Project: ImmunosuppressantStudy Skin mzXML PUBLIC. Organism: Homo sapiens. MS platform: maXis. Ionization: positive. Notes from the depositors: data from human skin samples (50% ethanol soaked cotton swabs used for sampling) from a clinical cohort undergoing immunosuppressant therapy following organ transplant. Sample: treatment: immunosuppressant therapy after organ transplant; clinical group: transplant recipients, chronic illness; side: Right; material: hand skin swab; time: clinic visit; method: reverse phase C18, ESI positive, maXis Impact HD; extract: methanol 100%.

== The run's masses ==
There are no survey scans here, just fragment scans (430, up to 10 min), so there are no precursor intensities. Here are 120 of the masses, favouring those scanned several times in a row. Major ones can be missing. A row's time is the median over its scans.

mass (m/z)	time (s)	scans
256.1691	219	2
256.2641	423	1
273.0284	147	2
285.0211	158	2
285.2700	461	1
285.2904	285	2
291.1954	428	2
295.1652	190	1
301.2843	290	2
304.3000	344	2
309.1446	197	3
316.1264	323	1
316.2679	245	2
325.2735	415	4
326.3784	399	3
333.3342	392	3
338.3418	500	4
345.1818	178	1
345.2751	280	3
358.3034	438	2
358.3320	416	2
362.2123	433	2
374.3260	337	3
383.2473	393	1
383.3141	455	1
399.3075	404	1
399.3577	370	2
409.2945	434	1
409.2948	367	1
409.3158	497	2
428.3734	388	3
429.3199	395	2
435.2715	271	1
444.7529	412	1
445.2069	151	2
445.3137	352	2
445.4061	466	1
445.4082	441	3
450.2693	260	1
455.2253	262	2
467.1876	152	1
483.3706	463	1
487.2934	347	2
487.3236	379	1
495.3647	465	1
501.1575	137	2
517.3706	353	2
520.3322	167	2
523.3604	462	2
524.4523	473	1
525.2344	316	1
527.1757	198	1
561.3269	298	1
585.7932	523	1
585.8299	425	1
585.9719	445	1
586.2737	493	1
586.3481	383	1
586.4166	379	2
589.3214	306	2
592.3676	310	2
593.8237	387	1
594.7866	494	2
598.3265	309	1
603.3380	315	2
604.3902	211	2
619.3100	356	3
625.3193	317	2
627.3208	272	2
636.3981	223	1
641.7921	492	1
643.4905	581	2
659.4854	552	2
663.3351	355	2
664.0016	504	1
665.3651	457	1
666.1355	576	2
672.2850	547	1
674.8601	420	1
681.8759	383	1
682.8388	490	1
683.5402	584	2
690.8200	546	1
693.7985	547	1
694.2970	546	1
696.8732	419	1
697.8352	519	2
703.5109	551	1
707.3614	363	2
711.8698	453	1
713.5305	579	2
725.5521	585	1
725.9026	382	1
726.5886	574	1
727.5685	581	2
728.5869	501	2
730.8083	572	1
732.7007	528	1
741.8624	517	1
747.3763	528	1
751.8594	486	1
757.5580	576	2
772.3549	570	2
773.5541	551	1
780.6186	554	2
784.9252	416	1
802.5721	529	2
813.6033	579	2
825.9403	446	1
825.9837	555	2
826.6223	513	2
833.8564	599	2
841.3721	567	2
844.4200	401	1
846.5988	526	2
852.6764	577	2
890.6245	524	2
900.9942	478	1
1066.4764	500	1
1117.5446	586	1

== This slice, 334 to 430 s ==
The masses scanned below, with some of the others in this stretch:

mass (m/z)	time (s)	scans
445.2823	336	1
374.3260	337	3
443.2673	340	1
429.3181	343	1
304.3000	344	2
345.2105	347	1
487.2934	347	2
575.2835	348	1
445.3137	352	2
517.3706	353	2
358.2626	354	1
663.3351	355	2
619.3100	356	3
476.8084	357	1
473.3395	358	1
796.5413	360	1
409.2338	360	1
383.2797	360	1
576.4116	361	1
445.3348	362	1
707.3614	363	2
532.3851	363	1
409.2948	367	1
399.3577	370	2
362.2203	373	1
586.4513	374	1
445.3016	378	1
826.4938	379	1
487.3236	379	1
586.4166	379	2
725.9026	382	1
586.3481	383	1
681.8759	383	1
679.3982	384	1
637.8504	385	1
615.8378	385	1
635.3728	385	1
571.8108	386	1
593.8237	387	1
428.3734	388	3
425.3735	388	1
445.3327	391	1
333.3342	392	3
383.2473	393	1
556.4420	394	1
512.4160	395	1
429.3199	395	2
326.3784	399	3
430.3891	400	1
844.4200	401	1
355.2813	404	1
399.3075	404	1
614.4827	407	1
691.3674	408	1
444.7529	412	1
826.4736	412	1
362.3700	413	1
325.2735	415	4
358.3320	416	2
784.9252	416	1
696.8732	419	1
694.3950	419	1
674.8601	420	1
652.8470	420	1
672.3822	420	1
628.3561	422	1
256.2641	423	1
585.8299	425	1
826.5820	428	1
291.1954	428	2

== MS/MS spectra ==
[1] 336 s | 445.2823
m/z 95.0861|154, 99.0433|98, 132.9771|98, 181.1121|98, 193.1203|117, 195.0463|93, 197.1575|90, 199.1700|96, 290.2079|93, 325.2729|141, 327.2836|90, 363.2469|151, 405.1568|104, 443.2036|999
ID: Small ions: 95.0861 C7H11+.

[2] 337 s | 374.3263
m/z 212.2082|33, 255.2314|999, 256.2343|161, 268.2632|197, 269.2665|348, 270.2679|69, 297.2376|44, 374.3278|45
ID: Tentatively bis(2-hydroxyethyl)-methyl-(2-tetradecanoyloxyethyl)azanium, CCCCCCCCCCCCCC(=O)OCC[N+](C)(CCO)CCO or a related isomer (C21H44NO4, [M]+).
Peaks: 255.2314 C16H31O2+; 268.2632 C17H34NO+; 374.3278 C21H44NO4+ (precursor)

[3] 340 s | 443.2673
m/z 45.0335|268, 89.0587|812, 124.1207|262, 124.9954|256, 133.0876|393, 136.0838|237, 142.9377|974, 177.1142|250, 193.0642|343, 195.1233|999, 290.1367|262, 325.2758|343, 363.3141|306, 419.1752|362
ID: Best ion formula, uncertain: C20H43O8S+.

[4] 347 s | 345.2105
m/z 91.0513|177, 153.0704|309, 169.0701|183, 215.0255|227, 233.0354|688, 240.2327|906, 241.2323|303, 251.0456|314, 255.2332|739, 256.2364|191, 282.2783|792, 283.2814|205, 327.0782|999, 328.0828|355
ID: No confident match or formula.

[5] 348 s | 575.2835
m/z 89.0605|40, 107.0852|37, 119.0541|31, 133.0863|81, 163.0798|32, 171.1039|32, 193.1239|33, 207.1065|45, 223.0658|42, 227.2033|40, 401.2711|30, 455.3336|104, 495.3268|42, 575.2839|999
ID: Losses from the precursor: SO3 to 495.3268. Small ions: 107.0852 C8H11+, 89.0605 C4H9O2+.

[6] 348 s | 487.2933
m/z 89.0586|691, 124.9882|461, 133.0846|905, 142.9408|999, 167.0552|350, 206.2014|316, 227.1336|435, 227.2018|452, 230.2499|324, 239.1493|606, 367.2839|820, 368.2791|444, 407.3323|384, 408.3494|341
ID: Best ion formula, uncertain: C22H47O9S+. This scan alone may not settle the call.

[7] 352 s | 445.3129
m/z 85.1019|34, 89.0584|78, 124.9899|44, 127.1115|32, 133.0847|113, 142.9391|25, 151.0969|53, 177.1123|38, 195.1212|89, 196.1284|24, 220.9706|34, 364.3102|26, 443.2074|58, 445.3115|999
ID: Best ion formula, uncertain: C22H46NaO7+. This ion alone may not settle the call.

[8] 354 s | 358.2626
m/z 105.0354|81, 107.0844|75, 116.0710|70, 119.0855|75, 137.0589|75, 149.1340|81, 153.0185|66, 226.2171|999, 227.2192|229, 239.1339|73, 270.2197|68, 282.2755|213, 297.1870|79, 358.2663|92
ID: Small ions: 119.0855 C9H11+, 116.0710 C5H10NO2+.

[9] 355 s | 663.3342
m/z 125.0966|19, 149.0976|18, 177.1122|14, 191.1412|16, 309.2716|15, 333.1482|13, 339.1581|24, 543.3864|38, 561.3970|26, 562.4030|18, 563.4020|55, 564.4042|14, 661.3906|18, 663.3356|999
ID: Small ions: 125.0966 C8H13O+.

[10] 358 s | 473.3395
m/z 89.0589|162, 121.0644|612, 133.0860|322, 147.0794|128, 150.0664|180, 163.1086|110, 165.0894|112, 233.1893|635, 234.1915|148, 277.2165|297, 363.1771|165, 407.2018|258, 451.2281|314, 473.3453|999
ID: Small ions: 89.0589 C4H9O2+.

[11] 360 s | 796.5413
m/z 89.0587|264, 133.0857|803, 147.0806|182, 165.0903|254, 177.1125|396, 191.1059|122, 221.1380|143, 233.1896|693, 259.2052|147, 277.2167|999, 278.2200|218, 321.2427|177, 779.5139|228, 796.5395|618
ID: C40H78NO14+; most likely C40H74O14 as [M+NH4]+. No structure assigned.
Peaks: 89.0587 C4H9O2+; 147.0806 C10H11O+; 165.0903 C10H13O2+; 191.1059 C12H15O2+; 221.1380 C10H21O5+; 233.1896 C16H25O+; 259.2052 C18H27O+; 277.2167 C18H29O2+; 321.2427 C20H33O3+; 779.5139 C40H75O14+ (NH3 lost); 796.5395 C40H78NO14+ (precursor)
Structure candidates for C40H74O14 [M+NH4]+, most likely first: Triton X-100.13, CC(C)(C)CC(C)(C)c1ccc(OCCOCCOCCOCCOCCOCCOCCOCCOCCOCCOCCOCCOCCO)cc1 46%; CCCCCCCCc1ccc(OCCOCCOCCOCCOCCOCCOCCOCCOCCOCCOCCOCCOCCO)cc1 13%; not listed 41%

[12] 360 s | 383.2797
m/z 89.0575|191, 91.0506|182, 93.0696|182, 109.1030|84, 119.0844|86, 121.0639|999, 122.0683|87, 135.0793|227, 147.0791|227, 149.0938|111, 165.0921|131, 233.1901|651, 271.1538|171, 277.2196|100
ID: Small ions: 165.0921 C10H13O2+, 93.0696 C7H9+.

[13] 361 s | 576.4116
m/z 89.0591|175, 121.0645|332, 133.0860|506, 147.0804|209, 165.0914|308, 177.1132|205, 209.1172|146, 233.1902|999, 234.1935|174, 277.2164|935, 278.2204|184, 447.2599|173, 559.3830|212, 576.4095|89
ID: Tentatively Anapoe-X-114, CC(C)(C)CC(C)(C)c1ccc(OCCOCCOCCOCCOCCOCCOCCOCCO)cc1 (C30H54O9, [M+NH4]+).
Peaks: 89.0591 C4H9O2+; 121.0645 C8H9O+; 147.0804 C10H11O+; 165.0914 C10H13O2+; 209.1172 C12H17O3+; 233.1902 C16H25O+; 277.2164 C18H29O2+; 447.2599 C22H39O9+; 559.3830 C30H55O9+ (NH3 lost); 576.4095 C30H58NO9+ (precursor)
Structure candidates for C30H54O9 [M+NH4]+, most likely first: Anapoe-X-114, CC(C)(C)CC(C)(C)c1ccc(OCCOCCOCCOCCOCCOCCOCCOCCO)cc1 59%; not listed 41%

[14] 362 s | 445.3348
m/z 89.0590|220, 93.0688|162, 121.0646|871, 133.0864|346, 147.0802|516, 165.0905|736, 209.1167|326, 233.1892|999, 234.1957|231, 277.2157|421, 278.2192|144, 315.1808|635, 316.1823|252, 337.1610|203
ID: Small ions: 89.0590 C4H9O2+.

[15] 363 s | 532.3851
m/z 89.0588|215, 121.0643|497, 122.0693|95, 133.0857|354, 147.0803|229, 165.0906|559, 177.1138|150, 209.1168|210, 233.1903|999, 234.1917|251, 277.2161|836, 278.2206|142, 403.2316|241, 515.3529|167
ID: Likely CC(C)(C)CC(C)(C)c1ccc(OCCOCCOCCOCCOCCOCCOCCO)cc1 (C28H50O8, [M+NH4]+). Likely class: Benzene and substituted derivatives.
Peaks: 121.0643 C8H9O+; 147.0803 C10H11O+; 165.0906 C10H13O2+; 209.1168 C12H17O3+; 233.1903 C16H25O+ (*CCOc1ccc(C(C)(C)CC(C)(C)C)cc1); 277.2161 C18H29O2+ (*CCOCCOc1ccc(C(C)(C)CC(C)(C)C)cc1); 403.2316 C20H35O8+ (*c1ccc(OCCOCCOCCOCCOCCOCCOCCO)cc1)
Structure candidates for C28H50O8 [M+NH4]+, most likely first: CC(C)(C)CC(C)(C)c1ccc(OCCOCCOCCOCCOCCOCCOCCO)cc1 75%; not listed 25%

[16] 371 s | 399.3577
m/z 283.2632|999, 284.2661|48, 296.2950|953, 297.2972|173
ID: [M+H]+ of C23H46N2O3; probably pendecamaine, CCCCCCCCCCCCCCCC(=O)NCCC[N+](C)(C)CC(=O)[O-] or a near isomer. Likely class: Carboxylic acids and derivatives.
Peaks: 283.2632 C18H35O2+; 296.2950 C19H38NO+

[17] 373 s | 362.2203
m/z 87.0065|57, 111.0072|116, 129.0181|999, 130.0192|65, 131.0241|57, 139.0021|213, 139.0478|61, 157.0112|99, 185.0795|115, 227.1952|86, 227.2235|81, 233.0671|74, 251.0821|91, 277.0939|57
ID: Small ions: 111.0072 C5H3O3+.

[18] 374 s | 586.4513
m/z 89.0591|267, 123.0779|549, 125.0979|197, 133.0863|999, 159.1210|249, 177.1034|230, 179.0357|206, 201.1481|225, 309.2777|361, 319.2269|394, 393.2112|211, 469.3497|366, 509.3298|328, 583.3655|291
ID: Ion formula C29H64NO10+; adduct and structure open. This scan alone may not settle the call.

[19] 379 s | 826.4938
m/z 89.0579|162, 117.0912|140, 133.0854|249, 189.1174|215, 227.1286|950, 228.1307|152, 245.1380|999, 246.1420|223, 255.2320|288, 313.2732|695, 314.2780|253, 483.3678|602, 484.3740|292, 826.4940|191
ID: Best ion formula, uncertain: C43H72NO14+. The call may need more than this one scan.
Peaks: 117.0912 C6H13O2+; 227.1286 C12H19O4+; 245.1380 C12H21O5+; 255.2320 C16H31O2+; 313.2732 C19H37O3+; 483.3678 C28H51O6+; 826.4940 C43H72NO14+ (precursor)

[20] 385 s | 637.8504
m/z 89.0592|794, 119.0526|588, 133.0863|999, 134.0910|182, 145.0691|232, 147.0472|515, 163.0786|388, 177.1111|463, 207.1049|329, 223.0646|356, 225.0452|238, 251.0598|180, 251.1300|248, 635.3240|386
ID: Small ions: 89.0592 C4H9O2+.

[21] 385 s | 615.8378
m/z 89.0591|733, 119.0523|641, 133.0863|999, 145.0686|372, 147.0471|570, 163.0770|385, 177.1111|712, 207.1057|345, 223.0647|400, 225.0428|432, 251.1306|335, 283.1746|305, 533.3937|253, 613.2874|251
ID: Small ions: 89.0591 C4H9O2+.

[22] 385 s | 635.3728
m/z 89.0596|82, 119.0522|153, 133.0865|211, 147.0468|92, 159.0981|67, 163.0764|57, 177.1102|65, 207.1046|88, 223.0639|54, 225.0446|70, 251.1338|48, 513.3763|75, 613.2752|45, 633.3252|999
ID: Small ions: 89.0596 C4H9O2+.

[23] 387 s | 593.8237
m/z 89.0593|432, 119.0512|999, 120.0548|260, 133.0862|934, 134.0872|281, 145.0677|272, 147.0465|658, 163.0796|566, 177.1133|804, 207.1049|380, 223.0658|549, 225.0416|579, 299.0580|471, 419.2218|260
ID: Small ions: 89.0593 C4H9O2+.

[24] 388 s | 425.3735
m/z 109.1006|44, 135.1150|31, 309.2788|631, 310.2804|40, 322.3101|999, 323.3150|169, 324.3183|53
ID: Tentatively CCCCCCCCC=CCCCCCCCC(=O)NCCC[N+](C)(C)CC(=O)[O-] or a related isomer (C25H48N2O3, [M+H]+).
Peaks: 109.1006 C8H13+; 309.2788 C20H37O2+; 322.3101 C21H40NO+

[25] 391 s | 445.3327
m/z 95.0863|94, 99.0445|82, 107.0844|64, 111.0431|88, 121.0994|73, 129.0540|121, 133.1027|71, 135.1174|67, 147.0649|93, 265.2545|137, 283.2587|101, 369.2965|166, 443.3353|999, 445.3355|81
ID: Small ions: 135.1174 C10H15+, 99.0445 C5H7O2+, 95.0863 C7H11+.

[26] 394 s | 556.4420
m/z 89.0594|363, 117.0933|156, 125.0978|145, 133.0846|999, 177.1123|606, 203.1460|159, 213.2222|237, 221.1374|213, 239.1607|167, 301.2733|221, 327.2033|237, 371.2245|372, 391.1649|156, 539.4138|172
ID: C28H62NO9+; most likely C28H58O9 as [M+NH4]+. No structure assigned.

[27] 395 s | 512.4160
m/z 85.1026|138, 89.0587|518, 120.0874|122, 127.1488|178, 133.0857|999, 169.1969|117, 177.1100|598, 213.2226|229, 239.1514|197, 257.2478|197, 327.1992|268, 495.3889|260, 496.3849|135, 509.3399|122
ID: C26H58NO8+; most likely C26H54O8 as [M+NH4]+. No structure assigned.

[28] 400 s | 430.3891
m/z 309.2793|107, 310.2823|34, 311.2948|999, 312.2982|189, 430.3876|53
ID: Tentatively bis(2-hydroxyethyl)-methyl-(2-octadecanoyloxyethyl)azanium, CCCCCCCCCCCCCCCCCC(=O)OCC[N+](C)(CCO)CCO or a related isomer (C25H52NO4, [M]+). This scan alone may not settle the call.
Peaks: 311.2948 C20H39O2+; 430.3876 C25H52NO4+ (precursor)

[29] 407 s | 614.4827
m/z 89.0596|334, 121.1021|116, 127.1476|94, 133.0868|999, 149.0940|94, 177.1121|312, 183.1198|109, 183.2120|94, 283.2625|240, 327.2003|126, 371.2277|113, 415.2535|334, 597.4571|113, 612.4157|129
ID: Best ion formula, uncertain: C31H68NO10+. Likely class: Organooxygen compounds.
Peaks: 89.0596 C4H9O2+; 121.1021 C9H13+; 127.1476 C9H19+; 183.2120 C13H27+; 283.2625 C18H35O2+; 327.2003 C14H31O8+; 371.2277 C16H35O9+; 415.2535 C18H39O10+; 597.4571 C31H65O10+ (NH3 lost)
Structure candidates for C31H64O10 [M+NH4]+, most likely first: CCCCCCCCCCCCCOCCOCCOCCOCCOCCOCCOCCOCCOCCO 20%; CC(C)CCCCCCCCCCOCCOCCOCCOCCOCCOCCOCCOCCOCCO 4%; not listed 76%

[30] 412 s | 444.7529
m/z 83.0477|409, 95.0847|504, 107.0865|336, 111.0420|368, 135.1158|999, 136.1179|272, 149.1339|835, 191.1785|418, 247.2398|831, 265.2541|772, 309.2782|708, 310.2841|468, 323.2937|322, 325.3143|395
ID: Small ions: 107.0865 C8H11+.

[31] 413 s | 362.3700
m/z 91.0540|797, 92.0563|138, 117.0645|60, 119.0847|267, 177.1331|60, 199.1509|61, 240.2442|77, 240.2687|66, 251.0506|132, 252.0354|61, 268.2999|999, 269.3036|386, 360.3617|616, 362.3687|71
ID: Small ions: 91.0540 C7H7+.

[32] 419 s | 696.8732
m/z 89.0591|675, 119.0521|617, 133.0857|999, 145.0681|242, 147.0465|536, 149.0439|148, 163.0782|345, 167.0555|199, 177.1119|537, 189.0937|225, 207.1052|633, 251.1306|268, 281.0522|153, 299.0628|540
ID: Small ions: 89.0591 C4H9O2+.

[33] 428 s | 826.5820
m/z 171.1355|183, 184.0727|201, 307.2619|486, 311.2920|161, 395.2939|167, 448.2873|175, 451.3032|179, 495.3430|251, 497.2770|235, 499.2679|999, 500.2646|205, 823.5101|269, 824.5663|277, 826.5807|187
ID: Best ion formula, uncertain: C40H85NNaO14+. This ion alone may not settle the call.

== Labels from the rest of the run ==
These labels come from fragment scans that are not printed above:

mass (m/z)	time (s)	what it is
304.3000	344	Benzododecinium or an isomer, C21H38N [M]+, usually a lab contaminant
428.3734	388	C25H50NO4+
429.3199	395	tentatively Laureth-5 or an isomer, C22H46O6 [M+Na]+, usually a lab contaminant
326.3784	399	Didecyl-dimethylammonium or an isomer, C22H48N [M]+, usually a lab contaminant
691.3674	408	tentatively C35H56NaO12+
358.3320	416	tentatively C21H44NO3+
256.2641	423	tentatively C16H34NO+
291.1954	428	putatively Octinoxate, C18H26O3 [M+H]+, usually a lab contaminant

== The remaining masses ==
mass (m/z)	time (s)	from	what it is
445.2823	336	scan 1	no label
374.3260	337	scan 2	tentatively bis(2-hydroxyethyl)-methyl-(2-tetradecanoyloxyethyl)azanium or an isomer, C21H44NO4 [M]+, usually a lab contaminant
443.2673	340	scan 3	tentatively C20H43O8S+
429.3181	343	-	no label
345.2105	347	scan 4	no label
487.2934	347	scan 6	tentatively C22H47O9S+
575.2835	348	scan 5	no label
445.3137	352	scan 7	tentatively C22H46NaO7+
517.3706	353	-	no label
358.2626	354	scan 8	no label
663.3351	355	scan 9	no label
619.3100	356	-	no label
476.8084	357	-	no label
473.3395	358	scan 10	no label
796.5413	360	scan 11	probably C40H74O14 [M+NH4]+
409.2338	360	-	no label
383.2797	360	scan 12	no label
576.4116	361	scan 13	tentatively Anapoe-X-114, C30H54O9 [M+NH4]+, usually a lab contaminant
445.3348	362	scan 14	no label
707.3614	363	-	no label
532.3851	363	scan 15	likely CC(C)(C)CC(C)(C)c1ccc(OCCOCCOCCOCCOCCOCCOCCO)cc1, C28H50O8 [M+NH4]+, usually a lab contaminant
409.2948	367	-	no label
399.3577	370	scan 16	likely pendecamaine or an isomer, C23H46N2O3 [M+H]+, usually a lab contaminant
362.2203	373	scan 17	no label
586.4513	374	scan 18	probably C29H64NO10+
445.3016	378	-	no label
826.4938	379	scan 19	tentatively C43H72NO14+
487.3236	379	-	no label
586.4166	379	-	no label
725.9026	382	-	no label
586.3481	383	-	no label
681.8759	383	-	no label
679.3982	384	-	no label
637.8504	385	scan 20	no label
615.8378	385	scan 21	no label
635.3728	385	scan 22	no label
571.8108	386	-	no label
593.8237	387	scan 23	no label
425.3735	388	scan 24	tentatively CCCCCCCCC=CCCCCCCCC(=O)NCCC[N+](C)(C)CC(=O)[O-] or an isomer, C25H48N2O3 [M+H]+, usually a lab contaminant
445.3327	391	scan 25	no label
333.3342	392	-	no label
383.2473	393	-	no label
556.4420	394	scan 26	probably C28H58O9 [M+NH4]+
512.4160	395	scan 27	probably C26H54O8 [M+NH4]+
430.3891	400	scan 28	tentatively bis(2-hydroxyethyl)-methyl-(2-octadecanoyloxyethyl)azanium or an isomer, C25H52NO4 [M]+, usually a lab contaminant
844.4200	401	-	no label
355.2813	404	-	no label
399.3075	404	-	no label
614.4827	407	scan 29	tentatively C31H68NO10+
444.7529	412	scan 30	no label
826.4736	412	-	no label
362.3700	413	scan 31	no label
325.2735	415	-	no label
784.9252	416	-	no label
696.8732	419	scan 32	no label
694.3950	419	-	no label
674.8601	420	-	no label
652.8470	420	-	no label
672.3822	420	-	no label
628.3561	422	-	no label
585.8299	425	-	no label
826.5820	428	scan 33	tentatively C40H85NNaO14+